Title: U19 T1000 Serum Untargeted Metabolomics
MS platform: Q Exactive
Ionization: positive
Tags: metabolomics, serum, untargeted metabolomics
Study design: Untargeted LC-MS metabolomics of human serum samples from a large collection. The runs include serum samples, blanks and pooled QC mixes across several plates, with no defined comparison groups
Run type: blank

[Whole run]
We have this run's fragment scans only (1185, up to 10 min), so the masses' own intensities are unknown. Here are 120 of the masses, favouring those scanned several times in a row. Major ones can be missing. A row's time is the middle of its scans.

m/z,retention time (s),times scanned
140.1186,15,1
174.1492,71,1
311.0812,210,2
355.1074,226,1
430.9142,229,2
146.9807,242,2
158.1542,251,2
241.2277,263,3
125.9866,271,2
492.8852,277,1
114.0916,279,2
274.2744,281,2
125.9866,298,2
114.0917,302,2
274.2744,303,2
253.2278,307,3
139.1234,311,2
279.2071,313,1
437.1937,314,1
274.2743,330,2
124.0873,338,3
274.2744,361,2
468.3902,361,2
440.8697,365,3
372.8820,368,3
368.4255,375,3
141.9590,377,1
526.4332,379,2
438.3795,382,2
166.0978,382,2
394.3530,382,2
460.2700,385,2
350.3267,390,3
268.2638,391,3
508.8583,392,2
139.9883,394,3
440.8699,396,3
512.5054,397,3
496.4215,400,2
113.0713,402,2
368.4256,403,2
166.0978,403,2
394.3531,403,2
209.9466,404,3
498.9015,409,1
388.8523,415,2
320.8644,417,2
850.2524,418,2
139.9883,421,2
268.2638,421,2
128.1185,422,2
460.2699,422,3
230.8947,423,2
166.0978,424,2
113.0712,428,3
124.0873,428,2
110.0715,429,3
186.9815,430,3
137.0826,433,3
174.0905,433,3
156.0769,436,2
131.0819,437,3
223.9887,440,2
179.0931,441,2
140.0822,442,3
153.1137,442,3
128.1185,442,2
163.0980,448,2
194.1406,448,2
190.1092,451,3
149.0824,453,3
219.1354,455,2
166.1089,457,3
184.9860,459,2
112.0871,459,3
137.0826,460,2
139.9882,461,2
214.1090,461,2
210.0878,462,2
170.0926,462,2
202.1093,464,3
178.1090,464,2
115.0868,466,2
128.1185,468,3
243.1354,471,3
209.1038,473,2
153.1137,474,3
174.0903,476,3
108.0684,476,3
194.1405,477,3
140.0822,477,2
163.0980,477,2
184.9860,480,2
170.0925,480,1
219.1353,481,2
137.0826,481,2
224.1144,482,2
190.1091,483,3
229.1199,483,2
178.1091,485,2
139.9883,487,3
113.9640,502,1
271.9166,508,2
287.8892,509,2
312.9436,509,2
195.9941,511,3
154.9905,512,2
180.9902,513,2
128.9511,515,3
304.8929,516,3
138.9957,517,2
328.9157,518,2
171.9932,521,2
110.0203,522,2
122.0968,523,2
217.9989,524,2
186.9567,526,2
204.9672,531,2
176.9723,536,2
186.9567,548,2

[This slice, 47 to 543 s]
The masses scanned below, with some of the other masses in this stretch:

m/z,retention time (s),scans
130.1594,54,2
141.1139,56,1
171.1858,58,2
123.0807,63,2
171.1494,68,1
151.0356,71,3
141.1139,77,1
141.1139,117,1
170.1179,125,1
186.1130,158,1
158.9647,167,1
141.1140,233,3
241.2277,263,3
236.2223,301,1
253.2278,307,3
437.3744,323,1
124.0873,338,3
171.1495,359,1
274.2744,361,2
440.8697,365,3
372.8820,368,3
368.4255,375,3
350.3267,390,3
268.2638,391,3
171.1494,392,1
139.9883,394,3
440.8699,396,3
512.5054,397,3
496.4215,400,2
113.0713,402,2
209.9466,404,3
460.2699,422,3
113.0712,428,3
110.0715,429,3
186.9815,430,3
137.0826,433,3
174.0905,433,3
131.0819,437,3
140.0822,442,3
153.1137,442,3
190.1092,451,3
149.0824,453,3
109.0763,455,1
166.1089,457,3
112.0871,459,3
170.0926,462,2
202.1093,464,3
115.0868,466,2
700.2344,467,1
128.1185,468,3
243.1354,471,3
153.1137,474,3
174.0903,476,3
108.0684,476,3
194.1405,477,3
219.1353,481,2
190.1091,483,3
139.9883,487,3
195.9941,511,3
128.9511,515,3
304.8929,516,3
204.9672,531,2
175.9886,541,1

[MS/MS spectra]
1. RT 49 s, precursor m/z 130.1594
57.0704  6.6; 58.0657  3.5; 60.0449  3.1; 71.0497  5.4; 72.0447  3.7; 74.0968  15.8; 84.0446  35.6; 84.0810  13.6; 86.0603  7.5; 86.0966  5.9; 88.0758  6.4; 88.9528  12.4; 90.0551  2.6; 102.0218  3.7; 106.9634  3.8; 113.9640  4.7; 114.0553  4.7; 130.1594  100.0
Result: Tentative composition C8H20N+.

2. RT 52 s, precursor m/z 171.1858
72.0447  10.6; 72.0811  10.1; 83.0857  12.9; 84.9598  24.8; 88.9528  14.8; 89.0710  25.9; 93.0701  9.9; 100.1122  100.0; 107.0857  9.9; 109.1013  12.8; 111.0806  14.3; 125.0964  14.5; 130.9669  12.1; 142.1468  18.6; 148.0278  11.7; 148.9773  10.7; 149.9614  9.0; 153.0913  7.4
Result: C10H23N2+; most likely C10H22N2 as [M+H]+. No structure assigned.

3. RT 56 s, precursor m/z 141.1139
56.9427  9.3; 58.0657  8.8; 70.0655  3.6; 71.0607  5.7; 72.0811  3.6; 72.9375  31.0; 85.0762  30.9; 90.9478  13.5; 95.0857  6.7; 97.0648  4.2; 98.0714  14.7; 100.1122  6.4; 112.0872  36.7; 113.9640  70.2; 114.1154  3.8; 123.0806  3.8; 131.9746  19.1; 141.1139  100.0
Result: The ion is C6H13N4+.

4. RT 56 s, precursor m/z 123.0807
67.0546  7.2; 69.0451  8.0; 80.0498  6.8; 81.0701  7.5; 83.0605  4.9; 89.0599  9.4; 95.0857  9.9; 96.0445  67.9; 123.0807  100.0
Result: C8H11O+; most likely C8H10O as [M+H]+. No structure assigned.

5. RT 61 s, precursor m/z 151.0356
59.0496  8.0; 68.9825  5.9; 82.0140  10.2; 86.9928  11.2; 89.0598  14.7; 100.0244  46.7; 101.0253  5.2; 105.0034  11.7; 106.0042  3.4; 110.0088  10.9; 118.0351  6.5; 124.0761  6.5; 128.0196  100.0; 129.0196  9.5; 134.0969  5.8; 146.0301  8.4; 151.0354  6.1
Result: Likely magnesium adduct ion: MgC5H7N2O2+.

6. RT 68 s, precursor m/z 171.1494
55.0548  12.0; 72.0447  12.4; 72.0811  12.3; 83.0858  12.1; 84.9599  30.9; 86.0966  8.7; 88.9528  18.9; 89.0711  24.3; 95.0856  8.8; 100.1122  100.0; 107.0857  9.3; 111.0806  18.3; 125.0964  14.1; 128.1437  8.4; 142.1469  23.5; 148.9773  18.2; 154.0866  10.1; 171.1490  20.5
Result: C9H19N2O+; most likely C9H18N2O as [M+H]+. No structure assigned.
Peaks: 171.1490 precursor | 128.1437 C8H18N+ loss of HNCO | 125.0964 C8H13O+ loss of CH6N2 | 111.0806 C7H11O+ loss of C2H8N2 | 107.0857 C8H11+ | 100.1122 C6H14N+ loss of C3H5NO | 95.0856 C7H11+ loss of C2H8N2O | 89.0711 C3H9N2O+ loss of C6H10 | 86.0966 C5H12N+ loss of C4H7NO | 83.0858 C6H11+ loss of C3H8N2O | 72.0811 C4H10N+ loss of C5H9NO | 72.0447 C3H6NO+ loss of C6H13N | 55.0548 C4H7+ loss of C5H12N2O
Possible structures for C9H18N2O [M+H]+ (probability): 3-amino-N-cyclohexylpropanamide, NCCC(=O)NC1CCCCC1 (0.04) | 1-Cyclohexyl-3-ethylurea, CCNC(=O)NC1CCCCC1 (0.04) | 2-amino-N-cyclohexylpropanamide, CC(N)C(=O)NC1CCCCC1 (0.03) | not listed (0.89)

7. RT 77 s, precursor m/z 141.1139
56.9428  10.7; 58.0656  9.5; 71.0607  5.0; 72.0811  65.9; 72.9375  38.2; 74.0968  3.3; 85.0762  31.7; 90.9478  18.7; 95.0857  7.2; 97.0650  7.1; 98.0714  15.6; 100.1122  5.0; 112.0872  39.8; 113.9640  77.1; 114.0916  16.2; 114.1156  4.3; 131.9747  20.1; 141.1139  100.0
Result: The ion is C6H13N4+.

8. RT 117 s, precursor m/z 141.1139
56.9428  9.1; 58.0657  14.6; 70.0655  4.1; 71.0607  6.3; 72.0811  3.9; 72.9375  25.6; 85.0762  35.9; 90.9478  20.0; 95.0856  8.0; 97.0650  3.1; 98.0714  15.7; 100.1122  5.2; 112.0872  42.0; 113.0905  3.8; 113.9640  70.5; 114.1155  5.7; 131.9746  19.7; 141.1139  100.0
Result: The ion is C6H13N4+.

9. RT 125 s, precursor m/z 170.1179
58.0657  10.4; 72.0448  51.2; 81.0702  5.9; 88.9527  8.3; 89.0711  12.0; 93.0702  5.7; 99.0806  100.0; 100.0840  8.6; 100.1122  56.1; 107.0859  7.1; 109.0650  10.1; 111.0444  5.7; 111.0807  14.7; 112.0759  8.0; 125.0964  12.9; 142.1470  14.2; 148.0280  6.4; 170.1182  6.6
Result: C9H16NO2+; most likely C9H15NO2 as [M+H]+. No structure assigned.
Peaks: 170.1182 precursor | 125.0964 C8H13O+ loss of CH3NO | 112.0759 C6H10NO+ loss of C3H6O | 111.0807 C7H11O+ loss of C2H5NO | 111.0444 C6H7O2+ loss of C3H9N | 109.0650 C7H9O+ loss of C2H7NO | 107.0859 C8H11+ loss of CH5NO2 | 100.1122 C6H14N+ loss of C3H2O2 | 99.0806 C6H11O+ loss of C3H5NO | 93.0702 C7H9+ loss of C2H7NO2 | 81.0702 C6H9+ loss of C3H7NO2 | 72.0448 C3H6NO+ loss of C6H10O | 58.0657 C3H8N+ loss of C6H8O2
Possible structures for C9H15NO2 [M+H]+ (probability): Diacetone acrylamide, C=CC(=O)NC(C)(C)CC(C)=O (0.23) | N-prop-2-enoylhexanamide, C=CC(=O)NC(=O)CCCCC (0.05) | not listed (0.72)

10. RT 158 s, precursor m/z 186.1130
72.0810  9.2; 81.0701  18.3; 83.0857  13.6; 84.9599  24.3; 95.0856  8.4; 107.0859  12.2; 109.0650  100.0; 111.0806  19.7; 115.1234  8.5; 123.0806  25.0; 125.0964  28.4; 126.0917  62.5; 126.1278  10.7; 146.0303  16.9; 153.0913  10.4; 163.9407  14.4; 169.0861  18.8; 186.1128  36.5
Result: The ion is C9H16NO3+.
Peaks: 186.1128 precursor | 169.0861 C9H13O3+ loss of NH3 | 126.0917 C7H12NO+ loss of C2H4O2 | 125.0964 C8H13O+ loss of CH3NO2 | 123.0806 C8H11O+ loss of CH5NO2 | 111.0806 C7H11O+ loss of C2H5NO2 | 109.0650 C7H9O+ loss of C2H7NO2 | 107.0859 C8H11+ loss of CH5NO3 | 95.0856 C7H11+ loss of C2H5NO3 | 83.0857 C6H11+ loss of C3H5NO3 | 81.0701 C6H9+ loss of C3H7NO3 | 72.0810 C4H10N+ loss of C5H6O3

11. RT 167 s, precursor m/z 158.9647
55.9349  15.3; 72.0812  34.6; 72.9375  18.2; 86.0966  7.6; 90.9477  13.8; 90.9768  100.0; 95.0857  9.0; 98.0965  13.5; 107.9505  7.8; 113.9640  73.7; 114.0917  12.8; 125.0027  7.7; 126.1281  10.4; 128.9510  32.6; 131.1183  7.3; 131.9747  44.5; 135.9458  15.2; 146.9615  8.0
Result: Likely salt cluster ion.

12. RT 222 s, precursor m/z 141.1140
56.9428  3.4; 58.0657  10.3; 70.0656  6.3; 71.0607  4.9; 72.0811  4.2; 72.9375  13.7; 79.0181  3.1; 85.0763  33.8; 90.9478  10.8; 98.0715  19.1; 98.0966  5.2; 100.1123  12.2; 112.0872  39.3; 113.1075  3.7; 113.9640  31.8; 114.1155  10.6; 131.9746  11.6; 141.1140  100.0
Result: Tentatively 1,3,5,7-tetrazatricyclo[5.1.1.13,5]decane, C1N2CN1CN1CN(C1)C2 or a related isomer (C6H12N4, [M+H]+).
Peaks: 141.1140 precursor | 112.0872 C5H10N3+ loss of CH3N | 98.0715 C4H8N3+ loss of C2H5N | 85.0763 C4H9N2+ loss of C2H4N2 | 72.0811 C4H10N+ loss of C2H3N3 | 71.0607 C3H7N2+ loss of C3H6N2 | 70.0656 C4H8N+ loss of C2H5N3 | 58.0657 C3H8N+ loss of C3H5N3

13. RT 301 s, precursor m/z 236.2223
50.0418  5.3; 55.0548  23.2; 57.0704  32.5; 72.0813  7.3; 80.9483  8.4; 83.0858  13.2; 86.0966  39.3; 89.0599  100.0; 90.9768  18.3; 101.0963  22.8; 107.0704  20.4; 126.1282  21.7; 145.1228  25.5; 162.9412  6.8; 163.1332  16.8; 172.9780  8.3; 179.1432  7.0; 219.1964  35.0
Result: The ion is C12H30NO3+. Likely class: Organooxygen compounds.
Peaks: 219.1964 C12H27O3+ loss of NH3 | 163.1332 C8H19O3+ loss of C4H11N | 107.0704 C4H11O3+ loss of C8H19N | 101.0963 C6H13O+ | 83.0858 C6H11+ | 57.0704 C4H9+ | 55.0548 C4H7+

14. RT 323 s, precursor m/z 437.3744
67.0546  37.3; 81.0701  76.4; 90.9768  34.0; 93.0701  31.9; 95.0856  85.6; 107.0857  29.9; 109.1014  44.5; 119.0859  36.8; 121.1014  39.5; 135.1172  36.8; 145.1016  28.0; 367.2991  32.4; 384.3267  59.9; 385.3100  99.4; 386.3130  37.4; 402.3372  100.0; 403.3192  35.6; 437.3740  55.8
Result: Level 4: C26H48N2O3 | [M+H]+.
Peaks: 437.3740 precursor | 402.3372 C26H44NO2+ loss of H2O + NH3 | 384.3267 C26H42NO+ loss of 2 H2O + NH3 | 145.1016 C11H13+ | 135.1172 C10H15+ | 121.1014 C9H13+ | 119.0859 C9H11+ | 109.1014 C8H13+ | 107.0857 C8H11+ | 95.0856 C7H11+ | 93.0701 C7H9+ | 81.0701 C6H9+ | 67.0546 C5H7+

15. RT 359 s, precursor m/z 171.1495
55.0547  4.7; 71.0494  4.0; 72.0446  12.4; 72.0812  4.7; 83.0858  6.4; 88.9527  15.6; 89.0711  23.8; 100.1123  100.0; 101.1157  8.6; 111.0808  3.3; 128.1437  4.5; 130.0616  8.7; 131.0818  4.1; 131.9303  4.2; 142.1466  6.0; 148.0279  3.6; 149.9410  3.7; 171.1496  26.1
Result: C9H19N2O+; most likely C9H18N2O as [M+H]+. No structure assigned.
Peaks: 171.1496 precursor | 128.1437 C8H18N+ loss of HNCO | 100.1123 C6H14N+ loss of C3H5NO | 89.0711 C3H9N2O+ loss of C6H10 | 83.0858 C6H11+ loss of C3H8N2O | 72.0812 C4H10N+ loss of C5H9NO | 72.0446 C3H6NO+ loss of C6H13N | 71.0494 C4H7O+ loss of C5H12N2 | 55.0547 C4H7+ loss of C5H12N2O
Possible structures for C9H18N2O [M+H]+ (probability): 2-amino-N-cyclohexylpropanamide, CC(N)C(=O)NC1CCCCC1 (0.21) | not listed (0.79)

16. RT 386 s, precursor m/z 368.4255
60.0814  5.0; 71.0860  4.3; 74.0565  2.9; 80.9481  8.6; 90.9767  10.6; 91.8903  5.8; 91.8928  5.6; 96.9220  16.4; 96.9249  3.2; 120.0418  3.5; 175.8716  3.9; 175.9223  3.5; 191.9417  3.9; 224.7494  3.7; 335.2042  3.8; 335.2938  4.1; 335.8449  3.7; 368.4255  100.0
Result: By mass alone: 71.0860 C5H11+, 60.0814 C3H10N+.

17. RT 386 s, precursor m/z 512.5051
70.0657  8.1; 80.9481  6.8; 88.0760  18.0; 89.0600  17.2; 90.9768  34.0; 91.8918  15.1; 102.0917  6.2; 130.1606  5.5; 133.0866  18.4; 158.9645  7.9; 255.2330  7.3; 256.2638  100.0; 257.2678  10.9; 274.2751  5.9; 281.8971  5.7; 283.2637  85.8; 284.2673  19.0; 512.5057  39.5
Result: Tentative composition C32H66NO3+. This scan alone may not settle the call.
Peaks: 512.5057 precursor | 283.2637 C18H35O2+ | 274.2751 C16H36NO2+ | 256.2638 C16H34NO+ | 255.2330 C16H31O2+ | 102.0917 C5H12NO+ | 88.0760 C4H10NO+ | 70.0657 C4H8N+

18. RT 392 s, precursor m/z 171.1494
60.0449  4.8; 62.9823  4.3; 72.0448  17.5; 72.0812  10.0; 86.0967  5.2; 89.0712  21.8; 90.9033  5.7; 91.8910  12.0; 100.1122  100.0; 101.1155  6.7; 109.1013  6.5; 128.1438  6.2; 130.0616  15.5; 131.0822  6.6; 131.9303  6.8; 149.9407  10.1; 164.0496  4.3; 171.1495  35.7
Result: C9H19N2O+; most likely C9H18N2O as [M+H]+. No structure assigned.
Peaks: 171.1495 precursor | 128.1438 C8H18N+ loss of HNCO | 109.1013 C8H13+ loss of CH6N2O | 100.1122 C6H14N+ loss of C3H5NO | 89.0712 C3H9N2O+ loss of C6H10 | 86.0967 C5H12N+ loss of C4H7NO | 72.0812 C4H10N+ loss of C5H9NO | 72.0448 C3H6NO+ loss of C6H13N | 60.0449 C2H6NO+ loss of C7H13N
Possible structures for C9H18N2O [M+H]+ (probability): 2-amino-N-cyclohexylpropanamide, CC(N)C(=O)NC1CCCCC1 (0.21) | not listed (0.79)

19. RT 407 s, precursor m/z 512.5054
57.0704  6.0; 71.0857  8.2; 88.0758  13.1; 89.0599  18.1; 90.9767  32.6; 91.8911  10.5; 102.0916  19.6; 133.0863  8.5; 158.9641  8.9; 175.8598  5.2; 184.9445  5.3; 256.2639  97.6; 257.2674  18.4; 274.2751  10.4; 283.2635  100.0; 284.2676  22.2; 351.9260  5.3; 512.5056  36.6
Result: The ion is C32H66NO3+. This scan alone may not settle the call.
Peaks: 512.5056 precursor | 283.2635 C18H35O2+ | 274.2751 C16H36NO2+ | 256.2639 C16H34NO+ | 102.0916 C5H12NO+ | 88.0758 C4H10NO+ | 71.0857 C5H11+ | 57.0704 C4H9+

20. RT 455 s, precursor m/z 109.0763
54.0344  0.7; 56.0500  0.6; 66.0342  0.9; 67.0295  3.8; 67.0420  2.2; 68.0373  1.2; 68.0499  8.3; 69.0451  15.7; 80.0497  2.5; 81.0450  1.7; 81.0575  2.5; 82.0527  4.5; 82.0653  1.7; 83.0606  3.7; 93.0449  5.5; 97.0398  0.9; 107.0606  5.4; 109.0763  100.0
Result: The ion is C6H9N2+.
Peaks: 109.0763 precursor | 93.0449 C5H5N2+ loss of CH4 | 83.0606 C4H7N2+ loss of C2H2 | 82.0653 C5H8N+ loss of HCN | 81.0450 C4H5N2+ loss of C2H4 | 80.0497 C5H6N+ loss of CH3N | 69.0451 C3H5N2+ loss of C3H4 | 68.0499 C4H6N+ loss of C2H3N | 67.0295 C3H3N2+ loss of C3H6 | 66.0342 C4H4N+ loss of C2H5N | 56.0500 C3H6N+ loss of C3H3N | 54.0344 C3H4N+ loss of C3H5N

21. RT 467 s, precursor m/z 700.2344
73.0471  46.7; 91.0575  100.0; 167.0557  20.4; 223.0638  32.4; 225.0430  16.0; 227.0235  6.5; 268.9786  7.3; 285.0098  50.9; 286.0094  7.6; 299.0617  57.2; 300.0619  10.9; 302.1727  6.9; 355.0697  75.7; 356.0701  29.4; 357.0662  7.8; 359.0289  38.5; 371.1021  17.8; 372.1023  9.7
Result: Likely siloxane background ion.

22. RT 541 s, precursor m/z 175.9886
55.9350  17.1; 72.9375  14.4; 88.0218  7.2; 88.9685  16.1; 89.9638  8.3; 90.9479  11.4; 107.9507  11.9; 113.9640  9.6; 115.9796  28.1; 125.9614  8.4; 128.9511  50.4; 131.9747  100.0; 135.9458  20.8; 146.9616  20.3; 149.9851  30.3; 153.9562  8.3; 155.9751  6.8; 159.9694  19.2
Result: Likely inorganic or metal-containing ion.

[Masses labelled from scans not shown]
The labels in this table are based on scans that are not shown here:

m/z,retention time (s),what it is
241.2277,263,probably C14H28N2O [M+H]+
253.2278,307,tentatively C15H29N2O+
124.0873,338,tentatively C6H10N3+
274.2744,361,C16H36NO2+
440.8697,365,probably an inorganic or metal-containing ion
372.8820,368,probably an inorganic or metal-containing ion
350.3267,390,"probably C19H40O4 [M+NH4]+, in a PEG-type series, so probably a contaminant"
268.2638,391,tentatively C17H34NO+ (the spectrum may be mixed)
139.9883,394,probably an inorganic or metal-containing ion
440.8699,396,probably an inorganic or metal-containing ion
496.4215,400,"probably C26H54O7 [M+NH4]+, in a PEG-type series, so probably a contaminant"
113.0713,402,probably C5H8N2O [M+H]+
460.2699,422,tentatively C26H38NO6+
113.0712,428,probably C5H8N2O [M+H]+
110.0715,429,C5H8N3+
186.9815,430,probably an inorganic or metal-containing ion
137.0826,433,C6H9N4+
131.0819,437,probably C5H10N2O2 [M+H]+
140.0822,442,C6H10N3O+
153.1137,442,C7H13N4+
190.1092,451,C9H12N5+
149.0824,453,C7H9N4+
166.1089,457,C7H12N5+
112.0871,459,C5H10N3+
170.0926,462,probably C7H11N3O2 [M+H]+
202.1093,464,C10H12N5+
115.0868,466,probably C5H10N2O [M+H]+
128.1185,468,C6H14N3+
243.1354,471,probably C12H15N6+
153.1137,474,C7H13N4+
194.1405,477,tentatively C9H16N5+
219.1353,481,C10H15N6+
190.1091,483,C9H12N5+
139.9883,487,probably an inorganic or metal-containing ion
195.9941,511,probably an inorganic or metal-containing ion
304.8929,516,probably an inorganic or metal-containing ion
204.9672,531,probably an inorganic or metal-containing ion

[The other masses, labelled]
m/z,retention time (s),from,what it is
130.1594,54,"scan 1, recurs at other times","tentatively C8H20N+ (perhaps background, or a peak's tail)"
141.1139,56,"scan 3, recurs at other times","probably C6H13N4+ (perhaps background, or a peak's tail)"
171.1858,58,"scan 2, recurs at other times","probably C10H22N2 [M+H]+ (perhaps background, or a peak's tail)"
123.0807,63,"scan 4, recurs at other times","probably C8H10O [M+H]+ (perhaps background, or a peak's tail)"
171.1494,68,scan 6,probably C9H18N2O [M+H]+
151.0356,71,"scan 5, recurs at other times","probably a magnesium adduct ion (perhaps background, or a peak's tail)"
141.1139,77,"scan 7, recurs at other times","probably C6H13N4+ (perhaps background, or a peak's tail)"
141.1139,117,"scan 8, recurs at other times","probably C6H13N4+ (perhaps background, or a peak's tail)"
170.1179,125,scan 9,probably C9H15NO2 [M+H]+
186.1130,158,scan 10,C9H16NO3+
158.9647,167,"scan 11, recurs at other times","probably a salt cluster ion (perhaps background, or a peak's tail)"
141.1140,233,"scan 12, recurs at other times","tentatively 1,3,5,7-tetrazatricyclo[5.1.1.13,5]decane or an isomer, C6H12N4 [M+H]+, usually a lab contaminant (perhaps background, or a peak's tail)"
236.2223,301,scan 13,C12H30NO3+
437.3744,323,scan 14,probably C26H48N2O3 [M+H]+
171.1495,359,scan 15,probably C9H18N2O [M+H]+
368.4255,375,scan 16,no label
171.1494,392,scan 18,probably C9H18N2O [M+H]+
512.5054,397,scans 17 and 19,tentatively C32H66NO3+
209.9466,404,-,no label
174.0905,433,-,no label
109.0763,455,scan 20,C6H9N2+
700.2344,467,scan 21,probably a siloxane background ion
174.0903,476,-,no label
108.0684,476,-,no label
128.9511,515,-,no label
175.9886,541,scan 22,probably an inorganic or metal-containing ion